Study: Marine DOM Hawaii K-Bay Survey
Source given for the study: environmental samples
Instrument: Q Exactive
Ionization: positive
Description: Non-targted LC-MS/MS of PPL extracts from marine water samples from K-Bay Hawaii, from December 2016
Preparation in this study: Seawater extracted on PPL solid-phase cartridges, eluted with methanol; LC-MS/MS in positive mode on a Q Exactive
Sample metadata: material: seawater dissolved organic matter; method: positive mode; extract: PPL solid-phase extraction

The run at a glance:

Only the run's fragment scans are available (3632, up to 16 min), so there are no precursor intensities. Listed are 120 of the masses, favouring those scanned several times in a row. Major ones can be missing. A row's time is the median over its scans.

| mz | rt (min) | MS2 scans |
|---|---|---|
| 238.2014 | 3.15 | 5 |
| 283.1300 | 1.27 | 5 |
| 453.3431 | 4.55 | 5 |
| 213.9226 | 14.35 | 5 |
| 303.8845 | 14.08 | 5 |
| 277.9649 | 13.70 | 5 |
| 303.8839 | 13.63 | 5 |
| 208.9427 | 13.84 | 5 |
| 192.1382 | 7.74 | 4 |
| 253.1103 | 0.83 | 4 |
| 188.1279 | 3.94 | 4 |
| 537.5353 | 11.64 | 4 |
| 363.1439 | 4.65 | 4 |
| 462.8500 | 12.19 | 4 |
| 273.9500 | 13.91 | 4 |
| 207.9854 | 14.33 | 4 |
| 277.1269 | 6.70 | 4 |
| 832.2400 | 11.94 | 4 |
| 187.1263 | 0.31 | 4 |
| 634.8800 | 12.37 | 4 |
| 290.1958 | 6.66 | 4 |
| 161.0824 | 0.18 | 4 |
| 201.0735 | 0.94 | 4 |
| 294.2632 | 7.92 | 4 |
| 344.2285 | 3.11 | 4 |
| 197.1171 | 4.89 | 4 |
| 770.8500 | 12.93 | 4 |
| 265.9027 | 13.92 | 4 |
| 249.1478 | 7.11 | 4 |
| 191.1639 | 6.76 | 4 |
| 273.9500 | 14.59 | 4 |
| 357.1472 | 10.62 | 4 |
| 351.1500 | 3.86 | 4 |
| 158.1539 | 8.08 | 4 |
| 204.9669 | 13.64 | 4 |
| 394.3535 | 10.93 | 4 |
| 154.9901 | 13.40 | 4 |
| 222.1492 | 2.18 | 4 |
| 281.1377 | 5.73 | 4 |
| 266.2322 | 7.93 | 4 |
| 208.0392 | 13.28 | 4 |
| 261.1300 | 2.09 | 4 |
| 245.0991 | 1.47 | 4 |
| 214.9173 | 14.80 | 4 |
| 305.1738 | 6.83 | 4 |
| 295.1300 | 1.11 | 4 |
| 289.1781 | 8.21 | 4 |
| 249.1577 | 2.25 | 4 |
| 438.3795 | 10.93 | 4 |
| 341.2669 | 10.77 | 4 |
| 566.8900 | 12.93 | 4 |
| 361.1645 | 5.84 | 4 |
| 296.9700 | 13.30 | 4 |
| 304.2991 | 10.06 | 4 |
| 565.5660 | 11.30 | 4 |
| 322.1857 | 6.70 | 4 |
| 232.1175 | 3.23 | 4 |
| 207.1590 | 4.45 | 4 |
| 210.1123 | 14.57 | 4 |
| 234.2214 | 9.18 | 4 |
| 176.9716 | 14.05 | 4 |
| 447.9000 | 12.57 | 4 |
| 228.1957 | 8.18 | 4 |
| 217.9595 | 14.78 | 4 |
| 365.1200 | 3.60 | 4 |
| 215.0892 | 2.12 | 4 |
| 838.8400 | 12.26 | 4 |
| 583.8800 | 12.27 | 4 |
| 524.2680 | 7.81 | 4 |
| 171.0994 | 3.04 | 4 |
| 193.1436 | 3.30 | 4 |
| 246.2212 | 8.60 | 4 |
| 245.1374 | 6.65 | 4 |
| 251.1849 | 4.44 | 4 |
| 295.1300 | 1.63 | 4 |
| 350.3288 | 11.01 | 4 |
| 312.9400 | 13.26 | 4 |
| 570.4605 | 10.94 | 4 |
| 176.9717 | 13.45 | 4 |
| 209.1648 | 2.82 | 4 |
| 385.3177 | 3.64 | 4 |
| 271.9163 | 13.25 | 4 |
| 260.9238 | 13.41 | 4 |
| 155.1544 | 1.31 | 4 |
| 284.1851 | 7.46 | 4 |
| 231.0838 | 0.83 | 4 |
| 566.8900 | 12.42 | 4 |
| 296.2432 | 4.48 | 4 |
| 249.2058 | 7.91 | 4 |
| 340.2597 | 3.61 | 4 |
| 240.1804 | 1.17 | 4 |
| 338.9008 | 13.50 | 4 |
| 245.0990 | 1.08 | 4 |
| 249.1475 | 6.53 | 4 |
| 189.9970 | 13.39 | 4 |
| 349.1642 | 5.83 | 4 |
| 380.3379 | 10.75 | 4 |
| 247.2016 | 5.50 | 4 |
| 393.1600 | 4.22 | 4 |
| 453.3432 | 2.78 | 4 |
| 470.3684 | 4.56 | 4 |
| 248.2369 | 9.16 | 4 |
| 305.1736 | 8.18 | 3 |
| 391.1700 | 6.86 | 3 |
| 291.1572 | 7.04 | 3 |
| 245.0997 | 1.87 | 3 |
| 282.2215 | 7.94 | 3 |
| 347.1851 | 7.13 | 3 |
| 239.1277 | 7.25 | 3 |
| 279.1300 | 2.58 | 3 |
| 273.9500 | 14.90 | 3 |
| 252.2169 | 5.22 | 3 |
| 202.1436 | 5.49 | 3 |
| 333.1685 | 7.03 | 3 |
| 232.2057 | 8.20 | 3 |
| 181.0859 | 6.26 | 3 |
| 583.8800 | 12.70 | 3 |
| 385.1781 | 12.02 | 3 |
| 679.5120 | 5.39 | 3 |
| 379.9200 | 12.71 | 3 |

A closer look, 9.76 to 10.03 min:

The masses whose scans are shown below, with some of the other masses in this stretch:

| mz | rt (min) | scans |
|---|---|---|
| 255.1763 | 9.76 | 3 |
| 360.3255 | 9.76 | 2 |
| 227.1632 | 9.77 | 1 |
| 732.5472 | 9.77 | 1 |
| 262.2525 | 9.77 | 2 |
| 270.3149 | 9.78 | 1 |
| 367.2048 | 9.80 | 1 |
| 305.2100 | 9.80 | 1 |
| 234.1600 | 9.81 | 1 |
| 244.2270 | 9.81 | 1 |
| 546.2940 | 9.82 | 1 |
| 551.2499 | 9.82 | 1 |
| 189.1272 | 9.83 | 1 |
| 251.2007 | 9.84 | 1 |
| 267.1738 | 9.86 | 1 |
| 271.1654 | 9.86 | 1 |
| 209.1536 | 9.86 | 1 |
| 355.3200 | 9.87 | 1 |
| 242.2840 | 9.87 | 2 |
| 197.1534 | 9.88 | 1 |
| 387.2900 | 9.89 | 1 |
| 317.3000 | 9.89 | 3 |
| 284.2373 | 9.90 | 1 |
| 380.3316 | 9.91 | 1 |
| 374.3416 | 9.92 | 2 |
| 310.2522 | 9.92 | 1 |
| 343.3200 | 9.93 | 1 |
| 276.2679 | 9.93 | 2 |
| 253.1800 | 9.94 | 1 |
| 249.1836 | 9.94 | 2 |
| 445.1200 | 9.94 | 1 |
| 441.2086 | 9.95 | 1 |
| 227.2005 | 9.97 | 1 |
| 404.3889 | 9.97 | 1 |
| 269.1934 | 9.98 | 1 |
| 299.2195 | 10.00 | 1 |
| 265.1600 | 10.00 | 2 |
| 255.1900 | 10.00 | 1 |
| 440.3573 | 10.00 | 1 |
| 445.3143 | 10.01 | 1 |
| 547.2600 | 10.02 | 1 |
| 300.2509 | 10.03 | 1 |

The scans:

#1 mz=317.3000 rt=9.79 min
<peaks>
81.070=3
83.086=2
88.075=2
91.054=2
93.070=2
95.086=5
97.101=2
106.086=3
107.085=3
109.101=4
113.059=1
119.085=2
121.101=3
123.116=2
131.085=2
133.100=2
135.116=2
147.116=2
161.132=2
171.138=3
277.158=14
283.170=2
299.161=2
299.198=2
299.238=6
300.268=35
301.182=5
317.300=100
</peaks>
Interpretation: Fragments with one fitting formula: 109.101 C8H13+, 107.085 C8H11+, 106.086 C4H12NO2+, 97.101 C7H13+, 95.086 C7H11+, 83.086 C6H11+, 81.070 C6H9+. Formula: undetermined. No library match.

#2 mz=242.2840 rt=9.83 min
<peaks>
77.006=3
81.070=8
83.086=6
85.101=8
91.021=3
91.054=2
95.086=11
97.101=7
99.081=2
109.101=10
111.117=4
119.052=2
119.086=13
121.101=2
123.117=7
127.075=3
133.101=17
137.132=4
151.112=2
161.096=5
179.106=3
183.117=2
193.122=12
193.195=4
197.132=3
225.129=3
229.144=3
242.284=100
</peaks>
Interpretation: Ion formula C16H36N+; adduct and structure open.

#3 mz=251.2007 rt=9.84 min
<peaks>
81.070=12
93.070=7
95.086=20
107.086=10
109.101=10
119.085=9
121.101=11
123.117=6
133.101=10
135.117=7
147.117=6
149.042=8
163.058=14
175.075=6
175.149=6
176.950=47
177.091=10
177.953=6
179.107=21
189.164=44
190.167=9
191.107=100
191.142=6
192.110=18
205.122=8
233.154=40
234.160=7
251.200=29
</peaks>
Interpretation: Ion C16H27O2+, likely [M+H]+ of C16H26O2; structure open. Some main peaks are unassigned, so the spectrum may be mixed.

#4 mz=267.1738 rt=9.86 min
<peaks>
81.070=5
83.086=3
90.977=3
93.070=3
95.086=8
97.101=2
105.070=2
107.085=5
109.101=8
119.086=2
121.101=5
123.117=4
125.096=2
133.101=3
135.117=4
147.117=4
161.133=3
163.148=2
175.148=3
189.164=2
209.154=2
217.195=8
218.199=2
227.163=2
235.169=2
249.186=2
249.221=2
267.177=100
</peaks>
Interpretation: Fragments with one fitting formula: 163.148 C12H19+, 161.133 C12H17+, 147.117 C11H15+, 135.117 C10H15+, 133.101 C10H13+, 123.117 C9H15+, 121.101 C9H13+, 119.086 C9H11+, 109.101 C8H13+, 107.085 C8H11+, 105.070 C8H9+, 97.101 C7H13+, 95.086 C7H11+, 93.070 C7H9+, 83.086 C6H11+, 81.070 C6H9+. Formula: undetermined. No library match.

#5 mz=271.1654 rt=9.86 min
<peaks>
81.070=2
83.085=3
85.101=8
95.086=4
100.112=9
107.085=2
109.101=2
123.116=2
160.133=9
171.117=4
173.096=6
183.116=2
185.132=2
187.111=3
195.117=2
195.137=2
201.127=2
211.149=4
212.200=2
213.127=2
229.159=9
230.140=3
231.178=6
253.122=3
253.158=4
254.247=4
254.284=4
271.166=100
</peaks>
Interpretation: Ion C16H24NaO2+, likely [M+Na]+ of C16H24O2; structure open. Estimated probability 0.96.
Peaks:
  81.070 C6H9+
  83.085 C6H11+
  85.101 C6H13+
  95.086 C7H11+
  107.085 C8H11+
  109.101 C8H13+
  123.116 C9H15+
  171.117 C13H15+
  173.096 C12H13O+
  183.116 C14H15+
  185.132 C14H17+
  187.111 C13H15O+
  195.137 C12H19O2+ (C4H5Na lost)
  201.127 C14H17O+
  211.149 C16H19+
  229.159 C16H21O+
  253.158 C16H22NaO+ (H2O lost)
  271.166 C16H24NaO2+ precursor

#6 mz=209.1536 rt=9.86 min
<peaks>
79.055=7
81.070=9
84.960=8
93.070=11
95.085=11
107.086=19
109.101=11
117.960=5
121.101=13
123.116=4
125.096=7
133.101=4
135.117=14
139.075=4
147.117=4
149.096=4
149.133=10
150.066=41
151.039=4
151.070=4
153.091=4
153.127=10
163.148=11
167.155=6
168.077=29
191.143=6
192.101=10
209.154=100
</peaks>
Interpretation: Ion formula C13H21O2+; adduct and structure open. Estimated probability 0.99.
Peaks:
  79.055 C6H7+
  81.070 C6H9+
  93.070 C7H9+
  95.085 C7H11+
  107.086 C8H11+
  109.101 C8H13+
  121.101 C9H13+ (C4H8O2 lost)
  123.116 C9H15+ (C4H6O2 lost)
  125.096 C8H13O+ (C5H8O lost)
  133.101 C10H13+ (C3H8O2 lost)
  135.117 C10H15+ (C3H6O2 lost)
  139.075 C8H11O2+ (C5H10 lost)
  147.117 C11H15+ (C2H6O2 lost)
  149.096 C10H13O+ (C3H8O lost)
  149.133 C11H17+ (C2H4O2 lost)
  153.091 C9H13O2+ (C4H8 lost)
  153.127 C10H17O+ (C3H4O lost)
  163.148 C12H19+ (CH2O2 lost)
  191.143 C13H19O+ (H2O lost)
  209.154 C13H21O2+ precursor

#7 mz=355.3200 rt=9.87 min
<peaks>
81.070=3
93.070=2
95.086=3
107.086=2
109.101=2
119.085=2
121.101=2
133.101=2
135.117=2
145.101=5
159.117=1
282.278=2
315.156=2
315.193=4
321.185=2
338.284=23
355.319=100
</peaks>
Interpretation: Fragments with one fitting formula: 145.101 C11H13+, 135.117 C10H15+, 133.101 C10H13+, 121.101 C9H13+, 119.085 C9H11+, 109.101 C8H13+, 107.086 C8H11+, 95.086 C7H11+, 93.070 C7H9+, 81.070 C6H9+. Ranked ion formulas (unconfirmed): C22H43O3+, score 0.37. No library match.

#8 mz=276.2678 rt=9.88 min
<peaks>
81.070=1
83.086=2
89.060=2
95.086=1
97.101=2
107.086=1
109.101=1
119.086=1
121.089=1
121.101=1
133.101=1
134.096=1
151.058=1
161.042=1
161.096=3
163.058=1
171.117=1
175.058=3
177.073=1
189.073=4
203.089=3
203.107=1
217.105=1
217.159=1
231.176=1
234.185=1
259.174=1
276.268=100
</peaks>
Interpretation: Best ion formula, uncertain: C19H34N+.

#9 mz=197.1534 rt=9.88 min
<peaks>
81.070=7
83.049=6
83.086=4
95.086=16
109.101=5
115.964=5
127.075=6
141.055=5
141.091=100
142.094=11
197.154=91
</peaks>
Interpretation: Ion C12H21O2+, likely [M+H]+ of C12H20O2; structure open. Estimated probability 0.88.
Peaks:
  81.070 C6H9+
  83.049 C5H7O+
  83.086 C6H11+
  95.086 C7H11+
  109.101 C8H13+ (C4H8O2 lost)
  127.075 C7H11O2+ (C5H10 lost)
  141.091 C8H13O2+ (C4H8 lost)
  197.154 C12H21O2+ precursor

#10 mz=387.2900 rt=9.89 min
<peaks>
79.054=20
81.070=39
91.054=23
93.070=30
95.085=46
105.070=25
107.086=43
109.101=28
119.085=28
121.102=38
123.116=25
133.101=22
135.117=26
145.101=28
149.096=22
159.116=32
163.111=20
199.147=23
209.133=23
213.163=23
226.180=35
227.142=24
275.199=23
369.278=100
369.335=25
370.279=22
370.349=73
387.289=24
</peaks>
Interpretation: Ion formula C25H39O3+; adduct and structure open. Estimated probability 0.98.
Peaks:
  79.054 C6H7+
  81.070 C6H9+
  91.054 C7H7+
  93.070 C7H9+
  95.085 C7H11+
  105.070 C8H9+
  107.086 C8H11+
  109.101 C8H13+
  119.085 C9H11+
  121.102 C9H13+
  123.116 C9H15+
  133.101 C10H13+
  135.117 C10H15+
  145.101 C11H13+
  149.096 C10H13O+
  159.116 C12H15+
  163.111 C11H15O+
  199.147 C15H19+
  209.133 C16H17+
  213.163 C16H21+
  227.142 C16H19O+
  275.199 C18H27O2+
  369.278 C25H37O2+ (H2O lost)
  387.289 C25H39O3+ precursor

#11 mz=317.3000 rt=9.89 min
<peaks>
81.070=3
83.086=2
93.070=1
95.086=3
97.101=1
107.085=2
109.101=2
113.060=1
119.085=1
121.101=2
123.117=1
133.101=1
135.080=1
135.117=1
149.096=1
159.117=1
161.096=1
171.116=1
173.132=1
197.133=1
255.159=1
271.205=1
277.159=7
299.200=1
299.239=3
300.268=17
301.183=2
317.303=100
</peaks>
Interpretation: Fragments with one fitting formula: 109.101 C8H13+, 107.085 C8H11+, 97.101 C7H13+, 95.086 C7H11+, 93.070 C7H9+, 83.086 C6H11+, 81.070 C6H9+. Formula: undetermined. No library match.

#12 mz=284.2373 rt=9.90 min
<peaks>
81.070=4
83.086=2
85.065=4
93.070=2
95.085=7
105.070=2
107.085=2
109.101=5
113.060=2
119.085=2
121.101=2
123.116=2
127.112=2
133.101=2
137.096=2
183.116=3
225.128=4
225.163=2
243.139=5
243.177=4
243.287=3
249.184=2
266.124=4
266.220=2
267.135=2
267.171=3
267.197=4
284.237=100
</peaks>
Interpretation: Best ion formula, uncertain: C20H30N+.

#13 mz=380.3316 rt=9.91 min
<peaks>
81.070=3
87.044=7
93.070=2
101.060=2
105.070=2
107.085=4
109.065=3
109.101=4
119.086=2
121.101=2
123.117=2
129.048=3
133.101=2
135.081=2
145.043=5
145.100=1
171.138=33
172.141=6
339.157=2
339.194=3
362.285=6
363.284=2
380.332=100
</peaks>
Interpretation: Fragments with one fitting formula: 133.101 C10H13+, 121.101 C9H13+, 119.086 C9H11+, 109.101 C8H13+, 107.085 C8H11+, 105.070 C8H9+, 93.070 C7H9+, 87.044 C4H7O2+, 81.070 C6H9+. Formula: undetermined. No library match.

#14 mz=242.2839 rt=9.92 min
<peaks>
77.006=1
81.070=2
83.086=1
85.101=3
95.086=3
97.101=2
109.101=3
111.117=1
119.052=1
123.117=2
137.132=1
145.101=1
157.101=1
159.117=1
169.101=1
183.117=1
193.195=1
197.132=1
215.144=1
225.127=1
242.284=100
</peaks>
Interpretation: Ion formula C16H36N+; adduct and structure open.

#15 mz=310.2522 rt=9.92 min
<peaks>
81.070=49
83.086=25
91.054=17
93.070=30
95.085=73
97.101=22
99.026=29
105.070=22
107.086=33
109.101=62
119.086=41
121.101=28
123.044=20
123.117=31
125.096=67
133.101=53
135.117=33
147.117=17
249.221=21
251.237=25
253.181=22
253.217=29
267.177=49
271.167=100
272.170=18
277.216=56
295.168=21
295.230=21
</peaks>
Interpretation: Fragments with one fitting formula: 147.117 C11H15+, 135.117 C10H15+, 133.101 C10H13+, 123.117 C9H15+, 121.101 C9H13+, 119.086 C9H11+, 109.101 C8H13+, 107.086 C8H11+, 105.070 C8H9+, 97.101 C7H13+, 95.085 C7H11+, 93.070 C7H9+, 91.054 C7H7+, 83.086 C6H11+, 81.070 C6H9+. Possible markers: 91.054 (benzyl or tropylium). Formula: undetermined. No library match.

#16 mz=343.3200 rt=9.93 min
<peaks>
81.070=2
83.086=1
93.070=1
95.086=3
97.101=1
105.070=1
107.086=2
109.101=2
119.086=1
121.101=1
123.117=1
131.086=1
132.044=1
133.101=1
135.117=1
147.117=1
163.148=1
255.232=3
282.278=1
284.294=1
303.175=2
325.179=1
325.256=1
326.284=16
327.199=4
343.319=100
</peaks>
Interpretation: Ion C21H43O3+, likely [M+H]+ of C21H42O3; structure open.

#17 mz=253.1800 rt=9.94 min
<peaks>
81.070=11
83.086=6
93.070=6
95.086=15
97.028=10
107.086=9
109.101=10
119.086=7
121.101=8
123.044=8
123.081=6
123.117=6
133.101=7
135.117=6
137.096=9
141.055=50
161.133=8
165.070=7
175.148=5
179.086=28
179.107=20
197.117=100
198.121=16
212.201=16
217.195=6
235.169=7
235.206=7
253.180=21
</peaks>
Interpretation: Ion C15H25O3+, likely [M+H]+ of C15H24O3; structure open. Estimated probability 0.91.
Peaks:
  81.070 C6H9+
  83.086 C6H11+
  93.070 C7H9+
  95.086 C7H11+
  97.028 C5H5O2+
  107.086 C8H11+
  109.101 C8H13+
  119.086 C9H11+
  121.101 C9H13+
  123.044 C7H7O2+
  123.081 C8H11O+
  123.117 C9H15+
  133.101 C10H13+
  135.117 C10H15+
  137.096 C9H13O+
  141.055 C7H9O3+
  161.133 C12H17+ (C3H8O3 lost)
  175.148 C13H19+ (C2H6O3 lost)
  179.107 C11H15O2+ (C4H10O lost)
  197.117 C11H17O3+ (C4H8 lost)
  235.169 C15H23O2+ (H2O lost)
  253.180 C15H25O3+ precursor

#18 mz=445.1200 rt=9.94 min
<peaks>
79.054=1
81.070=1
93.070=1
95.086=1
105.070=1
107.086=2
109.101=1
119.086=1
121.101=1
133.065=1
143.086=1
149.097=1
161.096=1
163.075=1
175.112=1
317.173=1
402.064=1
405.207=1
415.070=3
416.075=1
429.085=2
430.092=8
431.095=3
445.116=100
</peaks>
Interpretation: Fragments with one fitting formula: 149.097 C10H13O+, 143.086 C11H11+, 121.101 C9H13+, 119.086 C9H11+, 109.101 C8H13+, 107.086 C8H11+, 105.070 C8H9+, 95.086 C7H11+, 93.070 C7H9+, 81.070 C6H9+, 79.054 C6H7+. Formula: undetermined. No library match.

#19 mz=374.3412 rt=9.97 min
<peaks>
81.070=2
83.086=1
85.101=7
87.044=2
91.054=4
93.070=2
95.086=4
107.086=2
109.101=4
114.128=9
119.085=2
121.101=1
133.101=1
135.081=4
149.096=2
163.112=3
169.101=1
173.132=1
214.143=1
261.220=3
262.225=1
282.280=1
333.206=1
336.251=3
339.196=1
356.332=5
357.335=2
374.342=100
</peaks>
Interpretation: Ion C25H44NO+, likely [M+H]+ of C25H43NO; structure open. Estimated probability 0.82.
Peaks:
  81.070 C6H9+
  83.086 C6H11+
  85.101 C6H13+
  91.054 C7H7+
  93.070 C7H9+
  95.086 C7H11+
  107.086 C8H11+
  109.101 C8H13+
  114.128 C7H16N+
  119.085 C9H11+
  121.101 C9H13+
  133.101 C10H13+
  135.081 C9H11O+
  149.096 C10H13O+
  163.112 C11H15O+
  169.101 C13H13+
  173.132 C13H17+
  261.220 C18H29O+
  282.280 C18H36NO+ (C7H8 lost)
  356.332 C25H42N+ (H2O lost)
  374.342 C25H44NO+ precursor

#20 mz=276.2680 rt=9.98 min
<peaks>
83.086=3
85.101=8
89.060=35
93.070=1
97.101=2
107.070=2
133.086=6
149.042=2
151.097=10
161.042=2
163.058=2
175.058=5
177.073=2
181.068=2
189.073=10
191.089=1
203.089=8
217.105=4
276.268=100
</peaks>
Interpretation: Best ion formula, uncertain: C19H34N+.

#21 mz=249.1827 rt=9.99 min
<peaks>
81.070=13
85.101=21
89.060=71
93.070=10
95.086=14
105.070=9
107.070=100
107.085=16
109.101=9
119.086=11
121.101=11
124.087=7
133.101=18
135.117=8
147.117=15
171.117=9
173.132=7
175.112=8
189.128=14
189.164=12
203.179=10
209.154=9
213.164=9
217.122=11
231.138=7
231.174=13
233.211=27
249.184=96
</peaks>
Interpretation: Appears at about the same time as scan 5, and the two masses fit one molecule, C16H24O2, as [M+Na]+ there and [M+H]+ here. That would make the ion C16H25O2+.
Peaks:
  81.070 C6H9+
  85.101 C6H13+
  93.070 C7H9+
  95.086 C7H11+
  105.070 C8H9+
  107.085 C8H11+
  109.101 C8H13+
  119.086 C9H11+
  121.101 C9H13+
  133.101 C10H13+
  135.117 C10H15+
  147.117 C11H15+
  171.117 C13H15+
  173.132 C13H17+ (C3H8O2 lost)
  175.112 C12H15O+ (C4H10O lost)
  189.128 C13H17O+ (C3H8O lost)
  189.164 C14H21+ (C2H4O2 lost)
  203.179 C15H23+ (CH2O2 lost)
  209.154 C13H21O2+ (C3H4 lost)
  213.164 C16H21+ (2 H2O lost)
  231.174 C16H23O+ (H2O lost)
  249.184 C16H25O2+ precursor

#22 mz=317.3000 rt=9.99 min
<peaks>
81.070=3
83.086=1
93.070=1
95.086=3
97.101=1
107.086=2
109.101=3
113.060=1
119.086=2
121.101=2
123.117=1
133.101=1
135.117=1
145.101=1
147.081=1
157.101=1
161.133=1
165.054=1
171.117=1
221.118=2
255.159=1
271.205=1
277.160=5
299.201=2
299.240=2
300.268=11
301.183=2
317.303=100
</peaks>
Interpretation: Fragments with one fitting formula: 109.101 C8H13+, 107.086 C8H11+, 97.101 C7H13+, 95.086 C7H11+, 93.070 C7H9+, 83.086 C6H11+, 81.070 C6H9+. Formula: undetermined. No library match.

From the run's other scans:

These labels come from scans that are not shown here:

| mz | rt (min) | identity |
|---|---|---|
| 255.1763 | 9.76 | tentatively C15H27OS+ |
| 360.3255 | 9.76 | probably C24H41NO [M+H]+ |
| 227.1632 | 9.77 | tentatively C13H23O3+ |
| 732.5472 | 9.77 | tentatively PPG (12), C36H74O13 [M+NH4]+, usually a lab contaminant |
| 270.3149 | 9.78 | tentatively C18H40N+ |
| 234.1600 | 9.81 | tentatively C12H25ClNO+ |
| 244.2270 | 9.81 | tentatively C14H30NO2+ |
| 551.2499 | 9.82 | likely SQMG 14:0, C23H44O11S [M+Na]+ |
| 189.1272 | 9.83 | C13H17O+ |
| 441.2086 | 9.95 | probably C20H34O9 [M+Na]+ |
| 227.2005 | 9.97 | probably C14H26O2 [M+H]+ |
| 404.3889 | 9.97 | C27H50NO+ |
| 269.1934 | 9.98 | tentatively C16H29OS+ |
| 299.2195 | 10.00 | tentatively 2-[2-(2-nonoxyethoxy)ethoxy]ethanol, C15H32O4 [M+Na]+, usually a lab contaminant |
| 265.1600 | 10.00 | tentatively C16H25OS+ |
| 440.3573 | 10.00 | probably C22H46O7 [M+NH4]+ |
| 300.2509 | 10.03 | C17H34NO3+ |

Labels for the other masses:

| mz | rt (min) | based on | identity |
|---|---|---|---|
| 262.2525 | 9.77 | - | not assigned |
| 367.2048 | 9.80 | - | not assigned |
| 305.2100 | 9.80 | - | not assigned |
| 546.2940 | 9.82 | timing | probably [M+NH4]+ of the molecule that gives 551.2499 (likely SQMG 14:0) |
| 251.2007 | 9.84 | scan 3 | probably C16H26O2 [M+H]+ (the spectrum may be mixed) |
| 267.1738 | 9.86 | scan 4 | not assigned |
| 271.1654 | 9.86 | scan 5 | probably C16H24O2 [M+Na]+ |
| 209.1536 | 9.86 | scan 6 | C13H21O2+ |
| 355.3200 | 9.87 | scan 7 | not assigned |
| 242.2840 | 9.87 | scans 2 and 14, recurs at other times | probably C16H36N+ (perhaps background, or a peak's tail) |
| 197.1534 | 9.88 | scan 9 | probably C12H20O2 [M+H]+ |
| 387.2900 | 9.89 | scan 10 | C25H39O3+ |
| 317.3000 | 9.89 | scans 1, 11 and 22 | not assigned |
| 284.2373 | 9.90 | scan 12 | tentatively C20H30N+ |
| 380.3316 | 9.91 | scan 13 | not assigned |
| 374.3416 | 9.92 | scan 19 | probably C25H43NO [M+H]+ |
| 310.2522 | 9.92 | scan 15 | not assigned |
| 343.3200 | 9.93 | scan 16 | probably C21H42O3 [M+H]+ |
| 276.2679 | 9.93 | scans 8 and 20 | tentatively C19H34N+ |
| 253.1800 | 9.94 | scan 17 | probably C15H24O3 [M+H]+ |
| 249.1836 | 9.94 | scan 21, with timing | probably [M+H]+ of the molecule that gives 271.1654 (C16H24O2) |
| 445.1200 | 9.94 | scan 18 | not assigned |
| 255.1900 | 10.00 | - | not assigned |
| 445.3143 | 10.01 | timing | probably [M+Na]+ of the molecule that gives 440.3573 (C22H46O7) |
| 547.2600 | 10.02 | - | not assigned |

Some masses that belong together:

- At 9.82 min, 2 masses probably come from one molecule, likely SQMG 14:0 (C23H44O11S): 551.2499 [M+Na]+ and 546.2940 [M+NH4]+.
- At 9.86 min, 2 masses probably come from one molecule, C16H24O2: 271.1654 [M+Na]+ and 249.1836 [M+H]+.
- At 10.00 min, 2 masses probably come from one molecule, C22H46O7: 440.3573 [M+NH4]+ and 445.3143 [M+Na]+.